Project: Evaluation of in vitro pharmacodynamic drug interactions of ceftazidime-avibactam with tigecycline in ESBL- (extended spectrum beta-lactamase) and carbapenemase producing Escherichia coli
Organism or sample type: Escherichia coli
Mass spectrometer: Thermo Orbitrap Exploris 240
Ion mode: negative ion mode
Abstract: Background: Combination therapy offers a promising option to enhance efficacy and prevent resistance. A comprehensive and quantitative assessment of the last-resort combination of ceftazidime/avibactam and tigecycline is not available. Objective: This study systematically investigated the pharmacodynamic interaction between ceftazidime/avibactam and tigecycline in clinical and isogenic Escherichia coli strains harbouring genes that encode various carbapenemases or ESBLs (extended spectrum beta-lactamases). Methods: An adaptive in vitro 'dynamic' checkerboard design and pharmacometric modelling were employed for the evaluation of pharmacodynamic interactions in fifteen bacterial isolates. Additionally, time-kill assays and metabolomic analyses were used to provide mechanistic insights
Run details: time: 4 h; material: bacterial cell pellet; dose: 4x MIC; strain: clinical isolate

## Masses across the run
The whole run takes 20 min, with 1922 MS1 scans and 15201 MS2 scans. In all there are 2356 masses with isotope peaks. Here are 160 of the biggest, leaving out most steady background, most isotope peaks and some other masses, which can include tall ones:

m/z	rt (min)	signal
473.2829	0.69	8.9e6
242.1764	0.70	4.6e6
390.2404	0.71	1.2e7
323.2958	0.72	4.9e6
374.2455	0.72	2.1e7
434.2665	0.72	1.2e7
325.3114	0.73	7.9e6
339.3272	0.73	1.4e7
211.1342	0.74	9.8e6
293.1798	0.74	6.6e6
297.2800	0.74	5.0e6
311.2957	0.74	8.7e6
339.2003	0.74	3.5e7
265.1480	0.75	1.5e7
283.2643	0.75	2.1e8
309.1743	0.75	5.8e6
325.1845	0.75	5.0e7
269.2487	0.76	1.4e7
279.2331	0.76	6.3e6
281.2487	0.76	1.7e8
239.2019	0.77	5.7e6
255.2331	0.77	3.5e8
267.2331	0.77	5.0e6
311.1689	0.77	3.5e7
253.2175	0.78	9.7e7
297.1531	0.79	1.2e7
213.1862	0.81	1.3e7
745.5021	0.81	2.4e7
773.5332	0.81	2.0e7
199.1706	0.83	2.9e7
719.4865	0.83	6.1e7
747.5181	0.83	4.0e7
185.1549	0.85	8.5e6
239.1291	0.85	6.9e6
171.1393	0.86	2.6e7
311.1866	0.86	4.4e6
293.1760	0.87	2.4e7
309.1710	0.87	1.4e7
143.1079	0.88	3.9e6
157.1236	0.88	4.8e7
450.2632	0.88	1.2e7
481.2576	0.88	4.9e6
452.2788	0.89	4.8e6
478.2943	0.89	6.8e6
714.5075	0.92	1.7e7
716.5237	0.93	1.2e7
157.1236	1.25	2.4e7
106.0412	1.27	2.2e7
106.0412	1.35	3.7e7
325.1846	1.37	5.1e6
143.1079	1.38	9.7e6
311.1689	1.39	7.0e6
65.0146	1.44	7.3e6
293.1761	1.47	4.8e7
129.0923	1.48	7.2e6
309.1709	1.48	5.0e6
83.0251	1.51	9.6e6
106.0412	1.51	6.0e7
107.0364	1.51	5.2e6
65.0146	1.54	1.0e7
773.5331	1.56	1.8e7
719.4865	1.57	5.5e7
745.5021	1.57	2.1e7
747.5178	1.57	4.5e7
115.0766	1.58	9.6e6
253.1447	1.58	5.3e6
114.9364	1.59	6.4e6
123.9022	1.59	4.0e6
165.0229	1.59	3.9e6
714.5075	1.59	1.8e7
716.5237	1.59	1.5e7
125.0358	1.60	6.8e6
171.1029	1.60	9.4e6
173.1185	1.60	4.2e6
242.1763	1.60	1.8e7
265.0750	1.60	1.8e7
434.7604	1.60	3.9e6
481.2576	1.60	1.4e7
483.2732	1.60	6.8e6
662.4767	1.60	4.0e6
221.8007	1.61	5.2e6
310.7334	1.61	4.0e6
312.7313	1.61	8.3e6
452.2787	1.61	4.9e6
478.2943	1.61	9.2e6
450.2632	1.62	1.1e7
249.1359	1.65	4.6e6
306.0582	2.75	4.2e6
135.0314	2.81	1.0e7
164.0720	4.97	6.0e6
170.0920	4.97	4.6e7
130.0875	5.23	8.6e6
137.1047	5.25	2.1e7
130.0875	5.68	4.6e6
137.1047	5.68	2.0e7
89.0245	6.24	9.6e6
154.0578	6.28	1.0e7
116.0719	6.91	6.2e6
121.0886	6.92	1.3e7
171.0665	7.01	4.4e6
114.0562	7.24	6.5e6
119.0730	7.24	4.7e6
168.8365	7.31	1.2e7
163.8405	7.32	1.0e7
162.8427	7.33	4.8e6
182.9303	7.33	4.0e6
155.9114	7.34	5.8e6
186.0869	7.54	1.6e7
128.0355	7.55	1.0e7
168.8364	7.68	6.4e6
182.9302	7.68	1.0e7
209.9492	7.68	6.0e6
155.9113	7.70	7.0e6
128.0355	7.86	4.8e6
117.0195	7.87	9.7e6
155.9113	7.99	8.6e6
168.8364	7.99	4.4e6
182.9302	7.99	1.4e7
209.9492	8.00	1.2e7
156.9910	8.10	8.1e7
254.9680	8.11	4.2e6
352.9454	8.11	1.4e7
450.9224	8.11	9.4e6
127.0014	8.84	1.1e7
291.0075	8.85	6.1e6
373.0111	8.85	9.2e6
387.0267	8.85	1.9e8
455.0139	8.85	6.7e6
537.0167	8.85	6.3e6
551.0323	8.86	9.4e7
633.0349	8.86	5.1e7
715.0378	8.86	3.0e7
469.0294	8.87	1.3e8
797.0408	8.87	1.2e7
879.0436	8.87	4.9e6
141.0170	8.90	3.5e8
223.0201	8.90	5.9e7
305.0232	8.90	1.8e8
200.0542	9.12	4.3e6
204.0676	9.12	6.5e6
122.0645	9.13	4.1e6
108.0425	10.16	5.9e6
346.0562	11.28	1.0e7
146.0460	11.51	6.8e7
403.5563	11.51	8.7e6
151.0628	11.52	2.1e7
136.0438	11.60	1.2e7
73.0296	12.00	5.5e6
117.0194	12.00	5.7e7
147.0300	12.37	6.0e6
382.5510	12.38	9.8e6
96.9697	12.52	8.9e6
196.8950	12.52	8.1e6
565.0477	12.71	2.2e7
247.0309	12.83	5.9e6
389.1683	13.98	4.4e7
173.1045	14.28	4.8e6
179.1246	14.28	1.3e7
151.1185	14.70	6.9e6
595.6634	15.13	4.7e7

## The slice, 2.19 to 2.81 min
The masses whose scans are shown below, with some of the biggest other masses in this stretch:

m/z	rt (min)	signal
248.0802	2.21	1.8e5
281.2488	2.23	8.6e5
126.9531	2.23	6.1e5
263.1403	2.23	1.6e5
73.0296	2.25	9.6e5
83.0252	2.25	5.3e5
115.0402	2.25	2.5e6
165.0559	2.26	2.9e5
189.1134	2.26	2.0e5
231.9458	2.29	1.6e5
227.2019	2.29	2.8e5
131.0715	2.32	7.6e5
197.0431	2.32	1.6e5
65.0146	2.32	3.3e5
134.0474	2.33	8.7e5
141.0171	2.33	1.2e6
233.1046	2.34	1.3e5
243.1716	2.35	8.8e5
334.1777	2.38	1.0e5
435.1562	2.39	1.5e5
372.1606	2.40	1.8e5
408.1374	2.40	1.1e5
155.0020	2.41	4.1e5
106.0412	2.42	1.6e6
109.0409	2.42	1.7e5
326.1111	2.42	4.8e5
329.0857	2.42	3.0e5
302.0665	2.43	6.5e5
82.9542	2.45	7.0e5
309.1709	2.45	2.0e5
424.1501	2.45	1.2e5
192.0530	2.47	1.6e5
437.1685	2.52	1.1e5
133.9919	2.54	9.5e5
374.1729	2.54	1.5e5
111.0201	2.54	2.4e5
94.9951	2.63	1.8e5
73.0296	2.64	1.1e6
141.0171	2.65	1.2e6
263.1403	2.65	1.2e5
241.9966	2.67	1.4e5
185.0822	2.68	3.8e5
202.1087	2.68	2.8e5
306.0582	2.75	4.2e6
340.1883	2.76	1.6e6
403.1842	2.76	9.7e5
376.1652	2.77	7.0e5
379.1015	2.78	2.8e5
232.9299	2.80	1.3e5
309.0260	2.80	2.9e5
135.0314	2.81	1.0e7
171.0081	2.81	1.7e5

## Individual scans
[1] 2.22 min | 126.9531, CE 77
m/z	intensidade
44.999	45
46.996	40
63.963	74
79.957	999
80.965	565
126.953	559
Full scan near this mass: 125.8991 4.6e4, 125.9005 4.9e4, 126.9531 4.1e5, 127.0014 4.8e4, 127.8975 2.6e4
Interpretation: Ion CH3O3S2-, likely [M-H]- of CH4O3S2; structure open.
Annotated peaks: 126.953 = CH3O3S2- (precursor) | 80.965 = HO3S- (loss of CH2S) | 46.996 = CH3S- (loss of SO3) | 44.999 = CHO2- (loss of H2OS2)
Ranked candidates for CH4O3S2 [M-H]-: sulfanylmethanesulfonic acid, O=S(=O)(O)CS 0.38 | sulfosulfanylmethane, CSS(=O)(=O)O 0.37 | other 0.25

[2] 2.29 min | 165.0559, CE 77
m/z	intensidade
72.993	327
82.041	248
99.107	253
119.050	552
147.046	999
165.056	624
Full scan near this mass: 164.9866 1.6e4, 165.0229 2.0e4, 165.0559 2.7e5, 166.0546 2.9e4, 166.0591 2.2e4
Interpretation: Composition C9H9O3-; not identified further.
Annotated peaks: 165.056 = C9H9O3- (precursor) | 147.046 = C9H7O2- (loss of H2O) | 119.050 = C8H7O- (loss of CH2O2) | 72.993 = C2HO3- (loss of C7H8)

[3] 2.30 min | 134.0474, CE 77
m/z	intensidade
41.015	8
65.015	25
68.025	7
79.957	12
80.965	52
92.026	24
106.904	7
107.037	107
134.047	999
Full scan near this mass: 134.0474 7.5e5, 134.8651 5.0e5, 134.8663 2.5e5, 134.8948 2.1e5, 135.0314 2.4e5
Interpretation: Adenine, Nc1nc[nH]c2ncnc1-2; C5H5N5, [M-H]-. No standard was run.
Annotated peaks: 134.047 = C5H4N5- (precursor) | 107.037 = C4H3N4- (loss of HCN) | 92.026 = C4H2N3- (loss of CH2N2) | 65.015 = C3HN2- (loss of C2H3N3)
Ranked candidates for C5H5N5 [M-H]-: Adenine, Nc1nc[nH]c2ncnc1-2 0.90 | other 0.10

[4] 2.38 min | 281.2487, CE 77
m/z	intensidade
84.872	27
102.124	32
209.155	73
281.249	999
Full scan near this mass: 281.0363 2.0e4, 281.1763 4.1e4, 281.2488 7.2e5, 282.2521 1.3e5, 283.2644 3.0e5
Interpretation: Composition C18H33O2-; not identified further. May be an in-source fragment.
Annotated peaks: 281.249 = C18H33O2- (precursor) | 209.155 = C13H21O2- (loss of C5H12)

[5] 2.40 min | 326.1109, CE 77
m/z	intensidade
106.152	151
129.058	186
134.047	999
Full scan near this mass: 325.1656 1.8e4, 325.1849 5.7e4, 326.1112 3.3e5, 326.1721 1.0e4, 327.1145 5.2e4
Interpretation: Composition C12H16N5O6-; not identified further. This scan alone may not settle the call.
Annotated peaks: 134.047 = C5H4N5- (loss of C7H12O6)

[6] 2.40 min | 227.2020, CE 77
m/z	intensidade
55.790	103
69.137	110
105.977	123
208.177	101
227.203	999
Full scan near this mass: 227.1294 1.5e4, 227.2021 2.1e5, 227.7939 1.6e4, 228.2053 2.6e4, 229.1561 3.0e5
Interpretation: Composition C14H27O2-; not identified further. This scan alone may not settle the call.

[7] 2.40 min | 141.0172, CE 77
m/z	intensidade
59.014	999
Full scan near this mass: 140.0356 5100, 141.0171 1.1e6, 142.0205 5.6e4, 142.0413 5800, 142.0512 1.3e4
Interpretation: Ion formula probably C4H6NaO4-. Another ion of the same compound would help confirm this.
Annotated peaks: 59.014 = C2H3O2- (loss of C2H3NaO2)

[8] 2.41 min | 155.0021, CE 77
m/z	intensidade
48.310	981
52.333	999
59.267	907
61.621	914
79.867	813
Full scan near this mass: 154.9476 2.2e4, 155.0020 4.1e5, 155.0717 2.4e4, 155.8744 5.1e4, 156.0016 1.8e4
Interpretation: Ion formula probably C3H7O5S-. This scan alone may not settle the call. Much of the strong signal is not assigned to this ion.

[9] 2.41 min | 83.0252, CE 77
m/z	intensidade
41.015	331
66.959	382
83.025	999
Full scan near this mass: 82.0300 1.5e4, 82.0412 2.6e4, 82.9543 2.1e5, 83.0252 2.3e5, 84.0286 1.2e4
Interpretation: Composition C3H3N2O-; not identified further. This scan alone may not settle the call.

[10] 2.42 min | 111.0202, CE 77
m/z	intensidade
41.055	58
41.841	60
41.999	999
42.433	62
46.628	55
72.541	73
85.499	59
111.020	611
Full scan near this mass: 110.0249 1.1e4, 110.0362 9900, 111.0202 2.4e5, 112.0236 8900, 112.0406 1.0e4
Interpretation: Composition C4H3N2O2-; not identified further. This scan alone may not settle the call.
Annotated peaks: 111.020 = C4H3N2O2- (precursor) | 41.999 = CNO- (loss of C3H3NO)

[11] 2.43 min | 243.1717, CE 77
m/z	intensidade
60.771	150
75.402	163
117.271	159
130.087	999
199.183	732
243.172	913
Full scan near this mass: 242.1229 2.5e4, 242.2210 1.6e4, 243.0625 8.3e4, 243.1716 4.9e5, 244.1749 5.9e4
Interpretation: Ion C12H23N2O3-, likely [M-H]- of C12H24N2O3; structure open.
Annotated peaks: 243.172 = C12H23N2O3- (precursor) | 199.183 = C11H23N2O- (loss of CO2) | 130.087 = C6H12NO2- (loss of C6H11NO)

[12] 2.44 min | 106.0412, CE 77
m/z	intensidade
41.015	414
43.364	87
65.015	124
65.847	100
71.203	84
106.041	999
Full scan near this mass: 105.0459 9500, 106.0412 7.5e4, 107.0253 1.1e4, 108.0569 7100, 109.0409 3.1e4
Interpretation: Ion C5H4N3-, likely [M-H]- of C5H5N3; structure open.
Annotated peaks: 106.041 = C5H4N3- (precursor) | 65.015 = C3HN2- (loss of C2H3N)
Ranked candidates for C5H5N3 [M-H]-: 5-ethynyl-1H-imidazol-2-amine, C#Cc1cnc(N)[nH]1 0.11 | CC(CC#N)=NC#N (in silico) 0.04 | other 0.85

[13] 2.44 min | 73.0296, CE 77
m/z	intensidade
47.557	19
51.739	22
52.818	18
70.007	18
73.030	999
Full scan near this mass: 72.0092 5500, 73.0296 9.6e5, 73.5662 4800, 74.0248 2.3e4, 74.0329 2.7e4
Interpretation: Ion formula probably C3H5O2-. This scan alone may not settle the call.

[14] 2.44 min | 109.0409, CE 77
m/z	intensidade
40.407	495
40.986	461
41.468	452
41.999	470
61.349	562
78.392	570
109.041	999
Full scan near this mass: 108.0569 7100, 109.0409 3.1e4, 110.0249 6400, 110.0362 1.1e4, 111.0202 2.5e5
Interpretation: Composition C5H5N2O-; not identified further. This scan alone may not settle the call. Much of the strong signal is not assigned to this ion.

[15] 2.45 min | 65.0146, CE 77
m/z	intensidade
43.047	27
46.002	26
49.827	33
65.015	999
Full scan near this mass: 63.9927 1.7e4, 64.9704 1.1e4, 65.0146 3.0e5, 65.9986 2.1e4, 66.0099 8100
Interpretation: Composition C3HN2-; not identified further. May be an in-source fragment.

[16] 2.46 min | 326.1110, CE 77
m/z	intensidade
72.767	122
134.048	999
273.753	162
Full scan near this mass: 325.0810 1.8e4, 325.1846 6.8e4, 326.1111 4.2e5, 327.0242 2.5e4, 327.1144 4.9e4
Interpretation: [M+CH3COO]- of C10H13N5O4; best candidate, uncertain: Adenosine, Nc1ncnc2c1ncn2C1OC(CO)C(O)C1O. Class: Purine nucleosides. This scan alone may not settle the call.
Annotated peaks: 134.048 = C5H4N5- (loss of C7H12O6)
Ranked candidates for C10H13N5O4 [M+CH3COO]-: Adenosine, Nc1ncnc2c1ncn2C1OC(CO)C(O)C1O 0.67 | other 0.33

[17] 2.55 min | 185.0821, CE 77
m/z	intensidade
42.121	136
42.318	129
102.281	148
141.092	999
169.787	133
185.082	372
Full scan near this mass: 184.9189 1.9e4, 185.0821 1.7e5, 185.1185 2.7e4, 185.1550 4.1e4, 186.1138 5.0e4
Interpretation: Ion C9H13O4-, likely [M-H]- of C9H14O4; structure open. This scan alone may not settle the call.
Annotated peaks: 185.082 = C9H13O4- (precursor) | 141.092 = C8H13O2- (loss of CO2)

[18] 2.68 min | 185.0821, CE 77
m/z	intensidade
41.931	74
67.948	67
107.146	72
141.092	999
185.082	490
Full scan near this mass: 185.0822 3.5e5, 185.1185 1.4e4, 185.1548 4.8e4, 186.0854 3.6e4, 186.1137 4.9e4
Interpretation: Ion C9H13O4-, likely [M-H]- of C9H14O4; structure open.
Annotated peaks: 185.082 = C9H13O4- (precursor) | 141.092 = C8H13O2- (loss of CO2)

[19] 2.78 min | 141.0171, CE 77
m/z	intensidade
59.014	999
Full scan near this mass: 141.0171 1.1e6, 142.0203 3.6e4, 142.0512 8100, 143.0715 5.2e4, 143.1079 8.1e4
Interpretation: Ion formula probably C4H6NaO4-. Another ion of the same compound would help confirm this.
Annotated peaks: 59.014 = C2H3O2- (loss of C2H3NaO2)

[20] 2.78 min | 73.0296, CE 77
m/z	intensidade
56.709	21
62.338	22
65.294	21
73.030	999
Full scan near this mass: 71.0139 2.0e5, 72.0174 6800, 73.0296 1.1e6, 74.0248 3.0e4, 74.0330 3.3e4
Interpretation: Ion formula probably C3H5O2-. This scan alone may not settle the call.

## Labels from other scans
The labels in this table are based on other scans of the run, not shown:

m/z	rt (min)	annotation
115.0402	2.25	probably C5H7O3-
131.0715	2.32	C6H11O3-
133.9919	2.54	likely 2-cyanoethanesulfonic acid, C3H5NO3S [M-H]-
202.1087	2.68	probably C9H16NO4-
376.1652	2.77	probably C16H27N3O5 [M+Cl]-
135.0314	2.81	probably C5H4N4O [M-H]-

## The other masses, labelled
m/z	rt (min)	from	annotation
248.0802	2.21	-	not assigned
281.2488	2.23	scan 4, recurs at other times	C18H33O2- (perhaps background, or a peak's tail)
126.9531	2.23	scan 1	probably CH4O3S2 [M-H]-
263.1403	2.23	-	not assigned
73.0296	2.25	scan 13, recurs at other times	tentatively C3H5O2- (perhaps background, or a peak's tail)
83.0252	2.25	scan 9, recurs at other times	probably C3H3N2O- (perhaps background, or a peak's tail)
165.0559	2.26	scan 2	C9H9O3-
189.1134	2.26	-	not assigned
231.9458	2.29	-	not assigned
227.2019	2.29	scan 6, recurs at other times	probably C14H27O2- (perhaps background, or a peak's tail)
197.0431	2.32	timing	probably [M+NO3]- of the molecule that gives 134.0474 (Adenine)
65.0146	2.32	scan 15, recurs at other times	probably C3HN2- (perhaps background, or a peak's tail)
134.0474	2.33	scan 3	Adenine, C5H5N5 [M-H]-
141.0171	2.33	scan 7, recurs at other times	tentatively C4H6NaO4- (perhaps background, or a peak's tail)
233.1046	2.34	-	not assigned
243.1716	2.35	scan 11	probably C12H24N2O3 [M-H]-
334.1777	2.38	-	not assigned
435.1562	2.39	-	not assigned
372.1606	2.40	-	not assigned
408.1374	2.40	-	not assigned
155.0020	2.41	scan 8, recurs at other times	tentatively C3H7O5S- (the spectrum may be mixed) (perhaps background, or a peak's tail)
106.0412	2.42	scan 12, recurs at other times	probably C5H5N3 [M-H]- (perhaps background, or a peak's tail)
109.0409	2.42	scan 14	probably C5H5N2O- (the spectrum may be mixed)
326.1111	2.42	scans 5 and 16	tentatively Adenosine, C10H13N5O4 [M+CH3COO]-
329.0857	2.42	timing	probably [M+NO3]- of the molecule that gives 326.1111 (tentatively Adenosine)
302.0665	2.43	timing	probably [M+Cl]- of the molecule that gives 326.1111 (tentatively Adenosine)
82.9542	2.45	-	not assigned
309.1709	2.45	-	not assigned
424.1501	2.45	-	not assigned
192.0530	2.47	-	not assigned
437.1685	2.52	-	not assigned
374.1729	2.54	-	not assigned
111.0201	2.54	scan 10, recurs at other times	probably C4H3N2O2- (perhaps background, or a peak's tail)
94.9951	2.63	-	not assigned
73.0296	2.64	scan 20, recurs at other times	tentatively C3H5O2- (perhaps background, or a peak's tail)
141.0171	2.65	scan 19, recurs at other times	tentatively C4H6NaO4- (perhaps background, or a peak's tail)
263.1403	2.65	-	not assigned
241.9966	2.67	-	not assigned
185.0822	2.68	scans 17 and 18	probably C9H14O4 [M-H]-
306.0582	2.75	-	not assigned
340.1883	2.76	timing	probably [M-H]- of the molecule that gives 376.1652 (C16H27N3O5)
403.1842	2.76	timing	probably [M+NO3]- of the molecule that gives 376.1652 (C16H27N3O5)
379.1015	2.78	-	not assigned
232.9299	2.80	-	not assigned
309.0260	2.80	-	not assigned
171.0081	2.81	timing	probably [M+Cl]- of the molecule that gives 135.0314 (C5H4N4O)

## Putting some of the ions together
- At 2.33 min, 2 masses probably come from one molecule, Adenine (C5H5N5): 134.0474 [M-H]- and 197.0431 [M+NO3]-.
- At 2.42 min, 3 masses probably come from one molecule, tentatively Adenosine (C10H13N5O4): 326.1111 [M+CH3COO]-, 302.0665 [M+Cl]- and 329.0857 [M+NO3]-.
- At 2.77 min, 3 masses probably come from one molecule, C16H27N3O5: 376.1652 [M+Cl]-, 340.1883 [M-H]- and 403.1842 [M+NO3]-.
- At 2.81 min, 2 masses probably come from one molecule, C5H4N4O: 135.0314 [M-H]- and 171.0081 [M+Cl]-.